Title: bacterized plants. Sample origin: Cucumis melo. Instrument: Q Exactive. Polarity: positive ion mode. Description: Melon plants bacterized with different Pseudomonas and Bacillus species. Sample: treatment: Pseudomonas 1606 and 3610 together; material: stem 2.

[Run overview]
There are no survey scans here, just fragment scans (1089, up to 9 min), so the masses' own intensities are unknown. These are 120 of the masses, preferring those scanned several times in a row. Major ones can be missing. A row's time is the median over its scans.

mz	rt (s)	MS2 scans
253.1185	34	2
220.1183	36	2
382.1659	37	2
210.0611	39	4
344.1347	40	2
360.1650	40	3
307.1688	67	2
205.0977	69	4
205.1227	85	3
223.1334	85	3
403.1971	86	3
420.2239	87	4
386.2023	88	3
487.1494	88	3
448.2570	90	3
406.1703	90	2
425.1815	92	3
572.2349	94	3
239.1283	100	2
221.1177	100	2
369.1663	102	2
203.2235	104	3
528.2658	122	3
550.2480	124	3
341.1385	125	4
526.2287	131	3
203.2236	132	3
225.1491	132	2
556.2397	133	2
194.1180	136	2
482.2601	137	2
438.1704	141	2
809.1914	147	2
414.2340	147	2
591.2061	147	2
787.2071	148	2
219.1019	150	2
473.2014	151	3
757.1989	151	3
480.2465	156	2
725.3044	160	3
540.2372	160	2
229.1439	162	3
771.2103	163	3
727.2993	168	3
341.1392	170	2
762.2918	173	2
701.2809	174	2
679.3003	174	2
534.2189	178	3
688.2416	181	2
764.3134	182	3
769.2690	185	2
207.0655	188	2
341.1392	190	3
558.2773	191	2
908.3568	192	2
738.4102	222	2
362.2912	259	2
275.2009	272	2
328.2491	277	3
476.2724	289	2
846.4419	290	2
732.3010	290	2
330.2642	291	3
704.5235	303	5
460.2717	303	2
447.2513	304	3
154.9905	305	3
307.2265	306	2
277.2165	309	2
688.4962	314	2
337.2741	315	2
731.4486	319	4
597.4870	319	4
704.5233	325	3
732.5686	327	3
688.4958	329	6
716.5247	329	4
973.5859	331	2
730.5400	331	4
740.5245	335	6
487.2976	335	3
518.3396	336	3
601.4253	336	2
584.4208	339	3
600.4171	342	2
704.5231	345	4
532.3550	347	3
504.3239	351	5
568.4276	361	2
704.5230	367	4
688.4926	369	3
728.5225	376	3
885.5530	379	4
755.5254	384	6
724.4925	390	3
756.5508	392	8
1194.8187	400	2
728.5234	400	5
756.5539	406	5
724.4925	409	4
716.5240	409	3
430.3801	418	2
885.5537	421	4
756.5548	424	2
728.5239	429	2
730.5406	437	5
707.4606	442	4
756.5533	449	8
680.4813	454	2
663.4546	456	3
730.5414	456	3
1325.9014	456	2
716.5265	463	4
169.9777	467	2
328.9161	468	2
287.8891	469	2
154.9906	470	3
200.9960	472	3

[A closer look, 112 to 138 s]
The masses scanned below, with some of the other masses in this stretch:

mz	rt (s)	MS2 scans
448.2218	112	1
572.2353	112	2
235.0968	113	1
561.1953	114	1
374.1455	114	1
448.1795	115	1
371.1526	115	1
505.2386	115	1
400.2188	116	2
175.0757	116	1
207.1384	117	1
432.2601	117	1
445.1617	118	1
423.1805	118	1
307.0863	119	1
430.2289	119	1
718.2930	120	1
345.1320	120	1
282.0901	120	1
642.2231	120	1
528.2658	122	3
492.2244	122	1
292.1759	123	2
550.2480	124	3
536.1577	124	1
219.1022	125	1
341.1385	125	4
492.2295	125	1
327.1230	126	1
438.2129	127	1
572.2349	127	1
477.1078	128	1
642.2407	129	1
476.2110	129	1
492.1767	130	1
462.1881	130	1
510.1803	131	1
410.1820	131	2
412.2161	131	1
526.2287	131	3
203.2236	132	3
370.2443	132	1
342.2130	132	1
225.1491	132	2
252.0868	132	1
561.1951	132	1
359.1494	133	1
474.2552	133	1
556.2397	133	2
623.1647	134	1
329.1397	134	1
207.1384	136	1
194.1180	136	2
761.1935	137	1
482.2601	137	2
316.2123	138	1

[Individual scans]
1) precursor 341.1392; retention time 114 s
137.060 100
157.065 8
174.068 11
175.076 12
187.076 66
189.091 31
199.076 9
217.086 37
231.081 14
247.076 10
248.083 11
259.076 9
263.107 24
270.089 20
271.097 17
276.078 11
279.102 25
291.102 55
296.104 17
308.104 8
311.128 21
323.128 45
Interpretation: The ion is C20H21O5+.
Peak formulas, by exact mass:
- 137.060 C8H9O2+
- 157.065 C11H9O+ (loss of C9H12O4)
- 174.068 C11H10O2+•
- 175.076 C11H11O2+ (loss of C9H10O3)
- 187.076 C12H11O2+ (loss of C8H10O3)
- 189.091 C12H13O2+ (loss of C8H8O3)
- 199.076 C13H11O2+ (loss of C7H10O3)
- 217.086 C13H13O3+ (loss of C7H8O2)
- 231.081 C17H11O+
- 247.076 C17H11O2+
- 248.083 C17H12O2+•
- 259.076 C18H11O2+
- 263.107 C18H15O2+ (loss of C2H6O3)
- 270.089 C16H14O4+•
- 271.097 C16H15O4+ (loss of C4H6O)
- 276.078 C18H12O3+•
- 279.102 C18H15O3+ (loss of C2H6O2)
- 291.102 C19H15O3+
- 296.104 C18H16O4+•
- 311.128 C19H19O4+ (loss of CH2O)
- 323.128 C20H19O4+ (loss of H2O)

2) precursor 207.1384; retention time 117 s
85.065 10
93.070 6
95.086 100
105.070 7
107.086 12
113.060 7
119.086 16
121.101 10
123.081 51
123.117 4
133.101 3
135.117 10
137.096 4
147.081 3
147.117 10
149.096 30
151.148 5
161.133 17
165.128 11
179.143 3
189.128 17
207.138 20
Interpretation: The ion is C13H19O2+.
Peak formulas, by exact mass:
- 85.065 C5H9O+ (loss of C8H10O)
- 93.070 C7H9+ (loss of C6H10O2)
- 95.086 C7H11+ (loss of C6H8O2)
- 105.070 C8H9+ (loss of C5H10O2)
- 107.086 C8H11+ (loss of C5H8O2)
- 113.060 C6H9O2+ (loss of C7H10)
- 119.086 C9H11+ (loss of C4H8O2)
- 121.101 C9H13+ (loss of C4H6O2)
- 123.081 C8H11O+ (loss of C5H8O)
- 135.117 C10H15+ (loss of C3H4O2)
- 137.096 C9H13O+ (loss of C4H6O)
- 147.117 C11H15+ (loss of C2H4O2)
- 149.096 C10H13O+ (loss of C3H6O)
- 151.148 C11H19+ (loss of C2O2)
- 161.133 C12H17+ (loss of CH2O2)
- 165.128 C11H17O+ (loss of C2H2O)
- 189.128 C13H17O+ (loss of H2O)
- 207.138 C13H19O2+ precursor

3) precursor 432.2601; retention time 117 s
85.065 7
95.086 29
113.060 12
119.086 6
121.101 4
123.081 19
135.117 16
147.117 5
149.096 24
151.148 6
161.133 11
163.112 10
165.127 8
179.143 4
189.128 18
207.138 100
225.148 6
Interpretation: Likely formula C21H34O8 ([M+NH4]+, ion C21H38NO8+).
Peak formulas, by exact mass:
- 85.065 C5H9O+
- 95.086 C7H11+
- 113.060 C6H9O2+
- 119.086 C9H11+
- 123.081 C8H11O+
- 135.117 C10H15+
- 147.117 C11H15+
- 149.096 C10H13O+
- 151.148 C11H19+
- 161.133 C12H17+
- 163.112 C11H15O+
- 165.127 C11H17O+
- 179.143 C12H19O+
- 189.128 C13H17O+
- 207.138 C13H19O2+
- 225.148 C13H21O3+

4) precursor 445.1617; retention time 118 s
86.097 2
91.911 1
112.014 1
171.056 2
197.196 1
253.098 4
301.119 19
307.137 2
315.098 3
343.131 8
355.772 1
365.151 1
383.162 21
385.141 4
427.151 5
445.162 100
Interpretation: Likely formula C17H30N2O8S ([M+Na]+, ion C17H30N2NaO8S+). Another ion of the same compound would help confirm this.
Peak formulas, by exact mass:
- 86.097 C5H12N+
- 253.098 C10H18N2NaO2S+ (loss of C7H12O6)
- 307.137 C11H24NaO8+ (loss of C6H6N2S)
- 315.098 C11H20N2NaO5S+ (loss of C6H10O3)
- 343.131 C13H24N2NaO5S+ (loss of C4H6O3)
- 365.151 C16H26N2NaO4S+ (loss of CH4O4)
- 383.162 C16H28N2NaO5S+ (loss of CH2O3)
- 385.141 C15H26N2NaO6S+ (loss of C2H4O2)
- 427.151 C17H28N2NaO7S+ (loss of H2O)
- 445.162 C17H30N2NaO8S+ precursor

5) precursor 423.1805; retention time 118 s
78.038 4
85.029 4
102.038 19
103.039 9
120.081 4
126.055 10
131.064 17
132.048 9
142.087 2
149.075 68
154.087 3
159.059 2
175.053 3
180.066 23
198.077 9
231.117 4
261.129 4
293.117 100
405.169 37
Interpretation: Appears at about the same time as scan 4, and together they fit one molecule, C17H30N2O8S, as [M+Na]+ there and [M+H]+ here. That would make the ion C17H31N2O8S+.
Chance of each structure for C17H30N2O8S [M+H]+:
- CC(C)(CO)C(O)C(=O)NCCC(=O)NCCSC(=O)CC(O)CCC(=O)O: 11%
- CC(O)(CC(=O)O)CC(=O)SCCNC(=O)CCNC(=O)C(O)C(C)(C)CO (in silico): 5%
- something else: 84%
Peak formulas, by exact mass:
- 85.029 C4H5O2+
- 102.038 C4H8NS+
- 126.055 C6H8NO2+
- 131.064 C5H11N2S+
- 132.048 C5H10NOS+
- 149.075 C5H13N2OS+
- 180.066 C9H10NO3+
- 198.077 C9H12NO4+
- 293.117 C11H21N2O5S+ (loss of C6H10O3)
- 405.169 C17H29N2O7S+ (loss of H2O)

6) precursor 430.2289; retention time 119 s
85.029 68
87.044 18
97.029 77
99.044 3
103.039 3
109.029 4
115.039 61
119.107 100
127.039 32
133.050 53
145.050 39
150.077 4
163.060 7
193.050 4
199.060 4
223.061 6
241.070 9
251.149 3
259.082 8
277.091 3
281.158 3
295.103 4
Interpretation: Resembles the [M+NH4]+ spectrum of 3-Hexenylvicianoside (CCC=CCCOC1OC(COC2OCC(O)C(O)C2O)C(O)C(O)C1O, m/z 412.2177); the precursor differs by +H2O. Ion formula C17H36NO11+. Treat the relationship as a lead only.
Peak formulas, by exact mass:
- 85.029 C4H5O2+
- 87.044 C4H7O2+
- 97.029 C5H5O2+
- 99.044 C5H7O2+
- 103.039 C4H7O3+
- 109.029 C6H5O2+
- 115.039 C5H7O3+
- 119.107 C6H15O2+
- 127.039 C6H7O3+
- 133.050 C5H9O4+
- 145.050 C6H9O4+
- 150.077 C5H12NO4+
- 163.060 C6H11O5+
- 193.050 C10H9O4+
- 199.060 C9H11O5+
- 251.149 C11H23O6+ (loss of C6H13NO5)

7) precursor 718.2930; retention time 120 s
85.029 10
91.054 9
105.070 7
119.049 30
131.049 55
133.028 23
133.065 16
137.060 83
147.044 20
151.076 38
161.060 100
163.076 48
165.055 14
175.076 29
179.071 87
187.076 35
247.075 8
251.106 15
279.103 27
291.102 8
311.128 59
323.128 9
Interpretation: Likely formula C32H44O17 ([M+NH4]+, ion C32H48NO17+).
Chance of each structure for C32H44O17 [M+NH4]+:
- COc1cc(C=CCOC2OC(CO)C(O)C(O)C2O)ccc1OC(CO)C(O)c1ccc(OC2OC(CO)C(O)C(O)C2O)c(OC)c1: 14%
- COc1cc(C=CCO)ccc1OC(CO)C(OC1OC(CO)C(O)C(O)C1O)c1ccc(OC2OC(CO)C(O)C(O)C2O)c(OC)c1 (in silico): 3%
- something else: 83%
Peak formulas, by exact mass:
- 85.029 C4H5O2+
- 91.054 C7H7+
- 105.070 C8H9+
- 119.049 C8H7O+
- 131.049 C9H7O+
- 133.028 C8H5O2+
- 133.065 C9H9O+
- 137.060 C8H9O2+
- 147.044 C9H7O2+
- 151.076 C9H11O2+
- 161.060 C10H9O2+
- 163.076 C10H11O2+
- 165.055 C9H9O3+
- 175.076 C11H11O2+
- 179.071 C10H11O3+
- 187.076 C12H11O2+
- 247.075 C17H11O2+
- 251.106 C17H15O2+
- 279.103 C18H15O3+
- 291.102 C19H15O3+
- 311.128 C19H19O4+
- 323.128 C20H19O4+

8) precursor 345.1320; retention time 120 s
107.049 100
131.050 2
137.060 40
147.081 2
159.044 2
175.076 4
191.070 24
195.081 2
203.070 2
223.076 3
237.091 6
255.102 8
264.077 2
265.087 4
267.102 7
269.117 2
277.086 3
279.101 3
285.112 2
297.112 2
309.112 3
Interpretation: The ion is C19H21O6+.
Peak formulas, by exact mass:
- 107.049 C7H7O+
- 137.060 C8H9O2+
- 175.076 C11H11O2+ (loss of C8H10O4)
- 191.070 C11H11O3+ (loss of C8H10O3)
- 237.091 C16H13O2+ (loss of C3H8O4)
- 255.102 C16H15O3+ (loss of C3H6O3)
- 267.102 C17H15O3+ (loss of C2H6O3)

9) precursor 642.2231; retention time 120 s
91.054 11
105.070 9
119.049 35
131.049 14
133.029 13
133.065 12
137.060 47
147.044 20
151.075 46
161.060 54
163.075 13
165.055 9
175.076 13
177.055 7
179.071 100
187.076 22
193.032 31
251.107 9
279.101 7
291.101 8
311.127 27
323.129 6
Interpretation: The ion is C29H40NO13S+.
Peak formulas, by exact mass:
- 91.054 C7H7+
- 105.070 C8H9+
- 119.049 C8H7O+
- 131.049 C9H7O+
- 133.029 C8H5O2+
- 133.065 C9H9O+
- 137.060 C8H9O2+
- 147.044 C9H7O2+
- 151.075 C9H11O2+
- 161.060 C10H9O2+
- 163.075 C10H11O2+
- 165.055 C9H9O3+
- 175.076 C11H11O2+
- 177.055 C10H9O3+
- 179.071 C10H11O3+
- 187.076 C12H11O2+
- 193.032 C10H9O2S+
- 251.107 C17H15O2+
- 279.101 C18H15O3+
- 291.101 C19H15O3+
- 311.127 C19H19O4+
- 323.129 C20H19O4+

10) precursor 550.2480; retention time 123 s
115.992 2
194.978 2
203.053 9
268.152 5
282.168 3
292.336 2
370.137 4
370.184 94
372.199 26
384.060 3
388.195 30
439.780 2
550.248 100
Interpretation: Likely formula C22H41NO13 ([M+Na]+, ion C22H41NNaO13+).
Peak formulas, by exact mass:
- 203.053 C6H12NaO6+
- 268.152 C12H23NNaO4+
- 370.184 C16H29NNaO7+ (loss of C6H12O6)
- 372.199 C16H31NNaO7+ (loss of C6H10O6)
- 388.195 C16H31NNaO8+ (loss of C6H10O5)
- 550.248 C22H41NNaO13+ precursor

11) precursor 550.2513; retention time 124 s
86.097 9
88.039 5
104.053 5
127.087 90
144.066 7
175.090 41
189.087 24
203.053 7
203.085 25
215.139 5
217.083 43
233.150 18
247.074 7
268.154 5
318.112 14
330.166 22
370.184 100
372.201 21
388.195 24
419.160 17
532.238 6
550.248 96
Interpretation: By mass alone: 144.066 C6H10NO3+, 127.087 C6H11N2O+, 88.039 C3H6NO2+, 86.097 C5H12N+.

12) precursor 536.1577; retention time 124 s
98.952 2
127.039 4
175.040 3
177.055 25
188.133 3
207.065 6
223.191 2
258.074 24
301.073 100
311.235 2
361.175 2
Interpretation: Tentative formulas, best first: C23H33NNaO8P2+ 0.13.

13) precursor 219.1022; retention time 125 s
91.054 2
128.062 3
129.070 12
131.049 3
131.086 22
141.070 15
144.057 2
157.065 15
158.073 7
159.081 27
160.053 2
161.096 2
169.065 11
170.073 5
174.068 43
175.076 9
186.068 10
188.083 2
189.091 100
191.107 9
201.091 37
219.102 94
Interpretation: The ion is C13H15O3+.
Peak formulas, by exact mass:
- 129.070 C10H9+ (loss of C3H6O3)
- 131.086 C10H11+ (loss of C3H4O3)
- 141.070 C11H9+ (loss of C2H6O3)
- 157.065 C11H9O+ (loss of C2H6O2)
- 159.081 C11H11O+ (loss of C2H4O2)
- 169.065 C12H9O+
- 174.068 C11H10O2+•
- 175.076 C11H11O2+ (loss of C2H4O)
- 189.091 C12H13O2+ (loss of CH2O)
- 191.107 C12H15O2+ (loss of CO)
- 201.091 C13H13O2+ (loss of H2O)
- 219.102 C13H15O3+ precursor

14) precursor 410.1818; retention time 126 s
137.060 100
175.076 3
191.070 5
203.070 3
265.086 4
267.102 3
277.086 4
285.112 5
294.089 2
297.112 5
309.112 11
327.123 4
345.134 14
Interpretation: Likely formula C20H24O8 ([M+NH4]+, ion C20H28NO8+).
Chance of each structure for C20H24O8 [M+NH4]+:
- Massoniresinol, COc1cc(CC2(O)COC(c3ccc(O)c(OC)c3)C2(O)CO)ccc1O: 9%
- COc1cc(C2Oc3c(OC)cc(C(O)C(O)CO)cc3C2CO)ccc1O: 6%
- something else: 85%
Peak formulas, by exact mass:
- 137.060 C8H9O2+
- 191.070 C11H11O3+
- 285.112 C17H17O4+
- 297.112 C18H17O4+
- 309.112 C19H17O4+
- 345.134 C19H21O6+

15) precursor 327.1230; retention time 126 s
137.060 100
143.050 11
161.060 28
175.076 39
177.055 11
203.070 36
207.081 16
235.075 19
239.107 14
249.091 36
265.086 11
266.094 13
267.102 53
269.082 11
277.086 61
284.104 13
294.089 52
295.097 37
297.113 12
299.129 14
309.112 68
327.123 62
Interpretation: The ion is C19H19O5+.
Peak formulas, by exact mass:
- 137.060 C8H9O2+ (loss of C11H10O3)
- 143.050 C10H7O+ (loss of C9H12O4)
- 161.060 C10H9O2+ (loss of C9H10O3)
- 175.076 C11H11O2+ (loss of C8H8O3)
- 177.055 C10H9O3+ (loss of C9H10O2)
- 203.070 C12H11O3+ (loss of C7H8O2)
- 207.081 C15H11O+ (loss of C4H8O4)
- 235.075 C16H11O2+ (loss of C3H8O3)
- 239.107 C16H15O2+ (loss of C3H4O3)
- 249.091 C17H13O2+ (loss of C2H6O3)
- 265.086 C17H13O3+ (loss of C2H6O2)
- 266.094 C17H14O3+•
- 267.102 C17H15O3+ (loss of C2H4O2)
- 269.082 C16H13O4+ (loss of C3H6O)
- 277.086 C18H13O3+
- 284.104 C17H16O4+•
- 294.089 C18H14O4+•
- 295.097 C18H15O4+ (loss of CH4O)
- 297.113 C18H17O4+ (loss of CH2O)
- 299.129 C18H19O4+ (loss of CO)
- 309.112 C19H17O4+ (loss of H2O)
- 327.123 C19H19O5+ precursor

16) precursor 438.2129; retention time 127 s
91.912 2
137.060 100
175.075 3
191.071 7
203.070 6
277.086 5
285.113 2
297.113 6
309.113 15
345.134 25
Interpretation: Likely formula C22H28O8 ([M+NH4]+, ion C22H32NO8+).
Peak formulas, by exact mass:
- 137.060 C8H9O2+
- 191.071 C11H11O3+
- 203.070 C12H11O3+
- 309.113 C19H17O4+
- 345.134 C19H21O6+

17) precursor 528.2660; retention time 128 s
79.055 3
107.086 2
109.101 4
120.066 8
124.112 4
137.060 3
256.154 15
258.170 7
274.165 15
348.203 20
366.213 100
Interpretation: Elutes with scan 10, and together they fit one molecule, C22H41NO13, as [M+Na]+ there and [M+H]+ here. The ion is then C22H42NO13+.
Peak formulas, by exact mass:
- 109.101 C8H13+
- 120.066 C4H10NO3+
- 124.112 C8H14N+
- 256.154 C13H22NO4+
- 258.170 C13H24NO4+
- 274.165 C13H24NO5+
- 348.203 C16H30NO7+ (loss of C6H12O6)
- 366.213 C16H32NO8+ (loss of C6H10O5)

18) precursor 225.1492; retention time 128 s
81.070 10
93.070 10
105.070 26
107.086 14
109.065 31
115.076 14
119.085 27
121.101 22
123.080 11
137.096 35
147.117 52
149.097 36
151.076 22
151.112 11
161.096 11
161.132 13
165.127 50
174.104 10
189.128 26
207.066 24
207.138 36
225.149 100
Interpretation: Likely formula C13H20O3 ([M+H]+, ion C13H21O3+).
Peak formulas, by exact mass:
- 81.070 C6H9+ (loss of C7H12O3)
- 93.070 C7H9+ (loss of C6H12O3)
- 105.070 C8H9+ (loss of C5H12O3)
- 107.086 C8H11+ (loss of C5H10O3)
- 109.065 C7H9O+ (loss of C6H12O2)
- 115.076 C6H11O2+ (loss of C7H10O)
- 119.085 C9H11+ (loss of C4H10O3)
- 121.101 C9H13+ (loss of C4H8O3)
- 123.080 C8H11O+ (loss of C5H10O2)
- 137.096 C9H13O+ (loss of C4H8O2)
- 147.117 C11H15+ (loss of C2H6O3)
- 149.097 C10H13O+ (loss of C3H8O2)
- 151.076 C9H11O2+ (loss of C4H10O)
- 151.112 C10H15O+ (loss of C3H6O2)
- 161.096 C11H13O+
- 161.132 C12H17+ (loss of CH2O2 + H2O)
- 165.127 C11H17O+ (loss of C2H4O2)
- 174.104 C12H14O+•
- 189.128 C13H17O+ (loss of 2 H2O)
- 207.138 C13H19O2+ (loss of H2O)
- 225.149 C13H21O3+ precursor

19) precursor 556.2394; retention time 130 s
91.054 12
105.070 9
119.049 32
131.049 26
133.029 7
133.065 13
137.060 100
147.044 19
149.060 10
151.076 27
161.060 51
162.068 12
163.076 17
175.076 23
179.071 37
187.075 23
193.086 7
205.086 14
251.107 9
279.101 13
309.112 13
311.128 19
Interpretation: [M+NH4]+ of C26H34O12; a weak lead is COc1cc(C(OC2OC(CO)C(O)C(O)C2O)C(CO)Oc2ccc(C=CCO)cc2OC)ccc1O or something close to it.
Peak formulas, by exact mass:
- 91.054 C7H7+
- 105.070 C8H9+
- 119.049 C8H7O+
- 131.049 C9H7O+
- 133.029 C8H5O2+
- 133.065 C9H9O+
- 137.060 C8H9O2+
- 147.044 C9H7O2+
- 149.060 C9H9O2+
- 151.076 C9H11O2+
- 161.060 C10H9O2+
- 162.068 C10H10O2+•
- 163.076 C10H11O2+
- 175.076 C11H11O2+
- 179.071 C10H11O3+
- 187.075 C12H11O2+
- 193.086 C11H13O3+
- 205.086 C12H13O3+
- 251.107 C17H15O2+
- 279.101 C18H15O3+

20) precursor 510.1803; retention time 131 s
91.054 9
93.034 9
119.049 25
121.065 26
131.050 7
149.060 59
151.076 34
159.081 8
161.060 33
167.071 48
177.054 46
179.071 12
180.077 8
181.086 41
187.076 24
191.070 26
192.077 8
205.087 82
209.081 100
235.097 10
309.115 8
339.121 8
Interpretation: Ion formula probably C24H32NO9S+.
Peak formulas, by exact mass:
- 91.054 C7H7+
- 93.034 C6H5O+
- 119.049 C8H7O+
- 121.065 C8H9O+
- 131.050 C9H7O+
- 149.060 C9H9O2+
- 151.076 C9H11O2+
- 159.081 C11H11O+
- 161.060 C10H9O2+
- 167.071 C9H11O3+
- 177.054 C10H9O3+
- 179.071 C10H11O3+
- 181.086 C10H13O3+
- 187.076 C12H11O2+
- 191.070 C11H11O3+
- 205.087 C12H13O3+
- 209.081 C11H13O4+
- 235.097 C13H15O4+
- 309.115 C16H21O4S+

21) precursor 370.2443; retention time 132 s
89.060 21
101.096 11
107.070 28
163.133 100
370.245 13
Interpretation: C16H36NO8+ fits the precursor's mass; [M+NH4]+ of C16H32O8. Structure not assigned.
Peak formulas, by exact mass:
- 89.060 C4H9O2+
- 101.096 C6H13O+
- 107.070 C4H11O3+
- 163.133 C8H19O3+
- 370.245 C16H36NO8+ precursor

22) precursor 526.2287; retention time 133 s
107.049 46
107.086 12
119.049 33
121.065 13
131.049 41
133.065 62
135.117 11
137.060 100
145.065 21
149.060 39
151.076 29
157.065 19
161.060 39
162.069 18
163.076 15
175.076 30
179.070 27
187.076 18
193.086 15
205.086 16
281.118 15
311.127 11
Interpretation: Likely formula C25H32O11 ([M+NH4]+, ion C25H36NO11+).
Peak formulas, by exact mass:
- 107.049 C7H7O+
- 107.086 C8H11+
- 119.049 C8H7O+
- 121.065 C8H9O+
- 131.049 C9H7O+
- 133.065 C9H9O+
- 135.117 C10H15+
- 137.060 C8H9O2+
- 145.065 C10H9O+
- 149.060 C9H9O2+
- 151.076 C9H11O2+
- 157.065 C11H9O+
- 161.060 C10H9O2+
- 162.069 C10H10O2+•
- 163.076 C10H11O2+
- 175.076 C11H11O2+
- 179.070 C10H11O3+
- 187.076 C12H11O2+
- 193.086 C11H13O3+
- 205.086 C12H13O3+
- 281.118 C18H17O3+

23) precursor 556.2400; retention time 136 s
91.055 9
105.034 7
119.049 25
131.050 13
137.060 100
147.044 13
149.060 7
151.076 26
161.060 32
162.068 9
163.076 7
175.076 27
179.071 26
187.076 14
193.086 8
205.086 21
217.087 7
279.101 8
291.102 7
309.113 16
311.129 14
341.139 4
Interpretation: [M+NH4]+ of C26H34O12; a weak lead is COc1cc(C(OC2OC(CO)C(O)C(O)C2O)C(CO)Oc2ccc(C=CCO)cc2OC)ccc1O or something close to it.
Peak formulas, by exact mass:
- 91.055 C7H7+
- 105.034 C7H5O+
- 119.049 C8H7O+
- 131.050 C9H7O+
- 137.060 C8H9O2+
- 147.044 C9H7O2+
- 149.060 C9H9O2+
- 151.076 C9H11O2+
- 161.060 C10H9O2+
- 163.076 C10H11O2+
- 175.076 C11H11O2+
- 179.071 C10H11O3+
- 187.076 C12H11O2+
- 193.086 C11H13O3+
- 205.086 C12H13O3+
- 279.101 C18H15O3+
- 291.102 C19H15O3+

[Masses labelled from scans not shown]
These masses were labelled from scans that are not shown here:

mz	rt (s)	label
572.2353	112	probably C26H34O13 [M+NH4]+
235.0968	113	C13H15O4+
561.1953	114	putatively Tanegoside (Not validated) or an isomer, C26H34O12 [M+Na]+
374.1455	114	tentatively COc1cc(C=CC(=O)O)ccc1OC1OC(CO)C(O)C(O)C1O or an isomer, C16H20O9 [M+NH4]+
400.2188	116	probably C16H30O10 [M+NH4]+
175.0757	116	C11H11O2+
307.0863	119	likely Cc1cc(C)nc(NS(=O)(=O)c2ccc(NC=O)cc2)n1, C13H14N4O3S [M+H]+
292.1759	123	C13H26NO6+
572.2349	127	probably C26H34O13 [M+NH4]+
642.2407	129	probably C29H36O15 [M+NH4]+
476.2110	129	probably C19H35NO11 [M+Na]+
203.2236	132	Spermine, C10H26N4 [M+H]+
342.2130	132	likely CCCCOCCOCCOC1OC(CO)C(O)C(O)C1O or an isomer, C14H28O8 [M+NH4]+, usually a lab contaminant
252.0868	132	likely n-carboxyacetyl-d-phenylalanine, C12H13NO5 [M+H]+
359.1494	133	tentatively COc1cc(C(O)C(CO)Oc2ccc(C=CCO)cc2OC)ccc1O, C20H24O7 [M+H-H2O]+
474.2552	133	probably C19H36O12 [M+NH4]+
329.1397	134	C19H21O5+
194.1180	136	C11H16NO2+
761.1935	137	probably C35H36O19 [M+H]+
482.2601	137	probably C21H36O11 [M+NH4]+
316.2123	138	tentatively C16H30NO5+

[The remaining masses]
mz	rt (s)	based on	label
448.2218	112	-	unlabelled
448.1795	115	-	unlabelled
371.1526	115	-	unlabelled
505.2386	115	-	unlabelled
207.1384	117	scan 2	C13H19O2+
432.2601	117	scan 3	probably C21H34O8 [M+NH4]+
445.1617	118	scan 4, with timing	probably [M+Na]+ of the molecule that gives 423.1805 (C17H30N2O8S)
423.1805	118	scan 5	probably C17H30N2O8S [M+H]+
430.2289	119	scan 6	C17H36NO11+
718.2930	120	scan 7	probably C32H44O17 [M+NH4]+
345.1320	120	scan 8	C19H21O6+
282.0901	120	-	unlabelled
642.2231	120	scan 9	C29H40NO13S+
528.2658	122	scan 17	probably C22H41NO13 [M+H]+
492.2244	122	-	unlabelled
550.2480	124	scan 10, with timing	probably [M+Na]+ of the molecule that gives 528.2658 (C22H41NO13)
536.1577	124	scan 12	unlabelled
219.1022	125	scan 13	C13H15O3+
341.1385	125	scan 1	C20H21O5+
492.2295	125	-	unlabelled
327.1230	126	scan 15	C19H19O5+
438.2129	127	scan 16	probably C22H28O8 [M+NH4]+
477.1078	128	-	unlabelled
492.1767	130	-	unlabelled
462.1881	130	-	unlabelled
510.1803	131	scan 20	tentatively C24H32NO9S+
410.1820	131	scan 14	probably C20H24O8 [M+NH4]+
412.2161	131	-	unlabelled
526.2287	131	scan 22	probably C25H32O11 [M+NH4]+
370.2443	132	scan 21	probably C16H32O8 [M+NH4]+
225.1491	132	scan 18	probably C13H20O3 [M+H]+
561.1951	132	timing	probably [M+Na]+ of the molecule that gives 556.2397 (C26H34O12)
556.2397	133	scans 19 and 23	tentatively COc1cc(C(OC2OC(CO)C(O)C(O)C2O)C(CO)Oc2ccc(C=CCO)cc2OC)ccc1O or an isomer, C26H34O12 [M+NH4]+
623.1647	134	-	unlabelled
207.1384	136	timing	probably [M+H-H2O]+ of the molecule that gives 225.1491 (C13H20O3)

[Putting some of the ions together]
- At 118 s, 2 masses probably come from one molecule, C17H30N2O8S: 423.1805 [M+H]+ and 445.1617 [M+Na]+.
- At 122 s, 2 masses probably come from one molecule, C22H41NO13: 528.2658 [M+H]+ and 550.2480 [M+Na]+.
- At 132 s, 2 masses probably come from one molecule, C13H20O3: 225.1491 [M+H]+ and 207.1384 [M+H-H2O]+.
- At 133 s, 2 masses probably come from one molecule, tentatively COc1cc(C(OC2OC(CO)C(O)C(O)C2O)C(CO)Oc2ccc(C=CCO)cc2OC)ccc1O or an isomer (C26H34O12): 556.2397 [M+NH4]+ and 561.1951 [M+Na]+.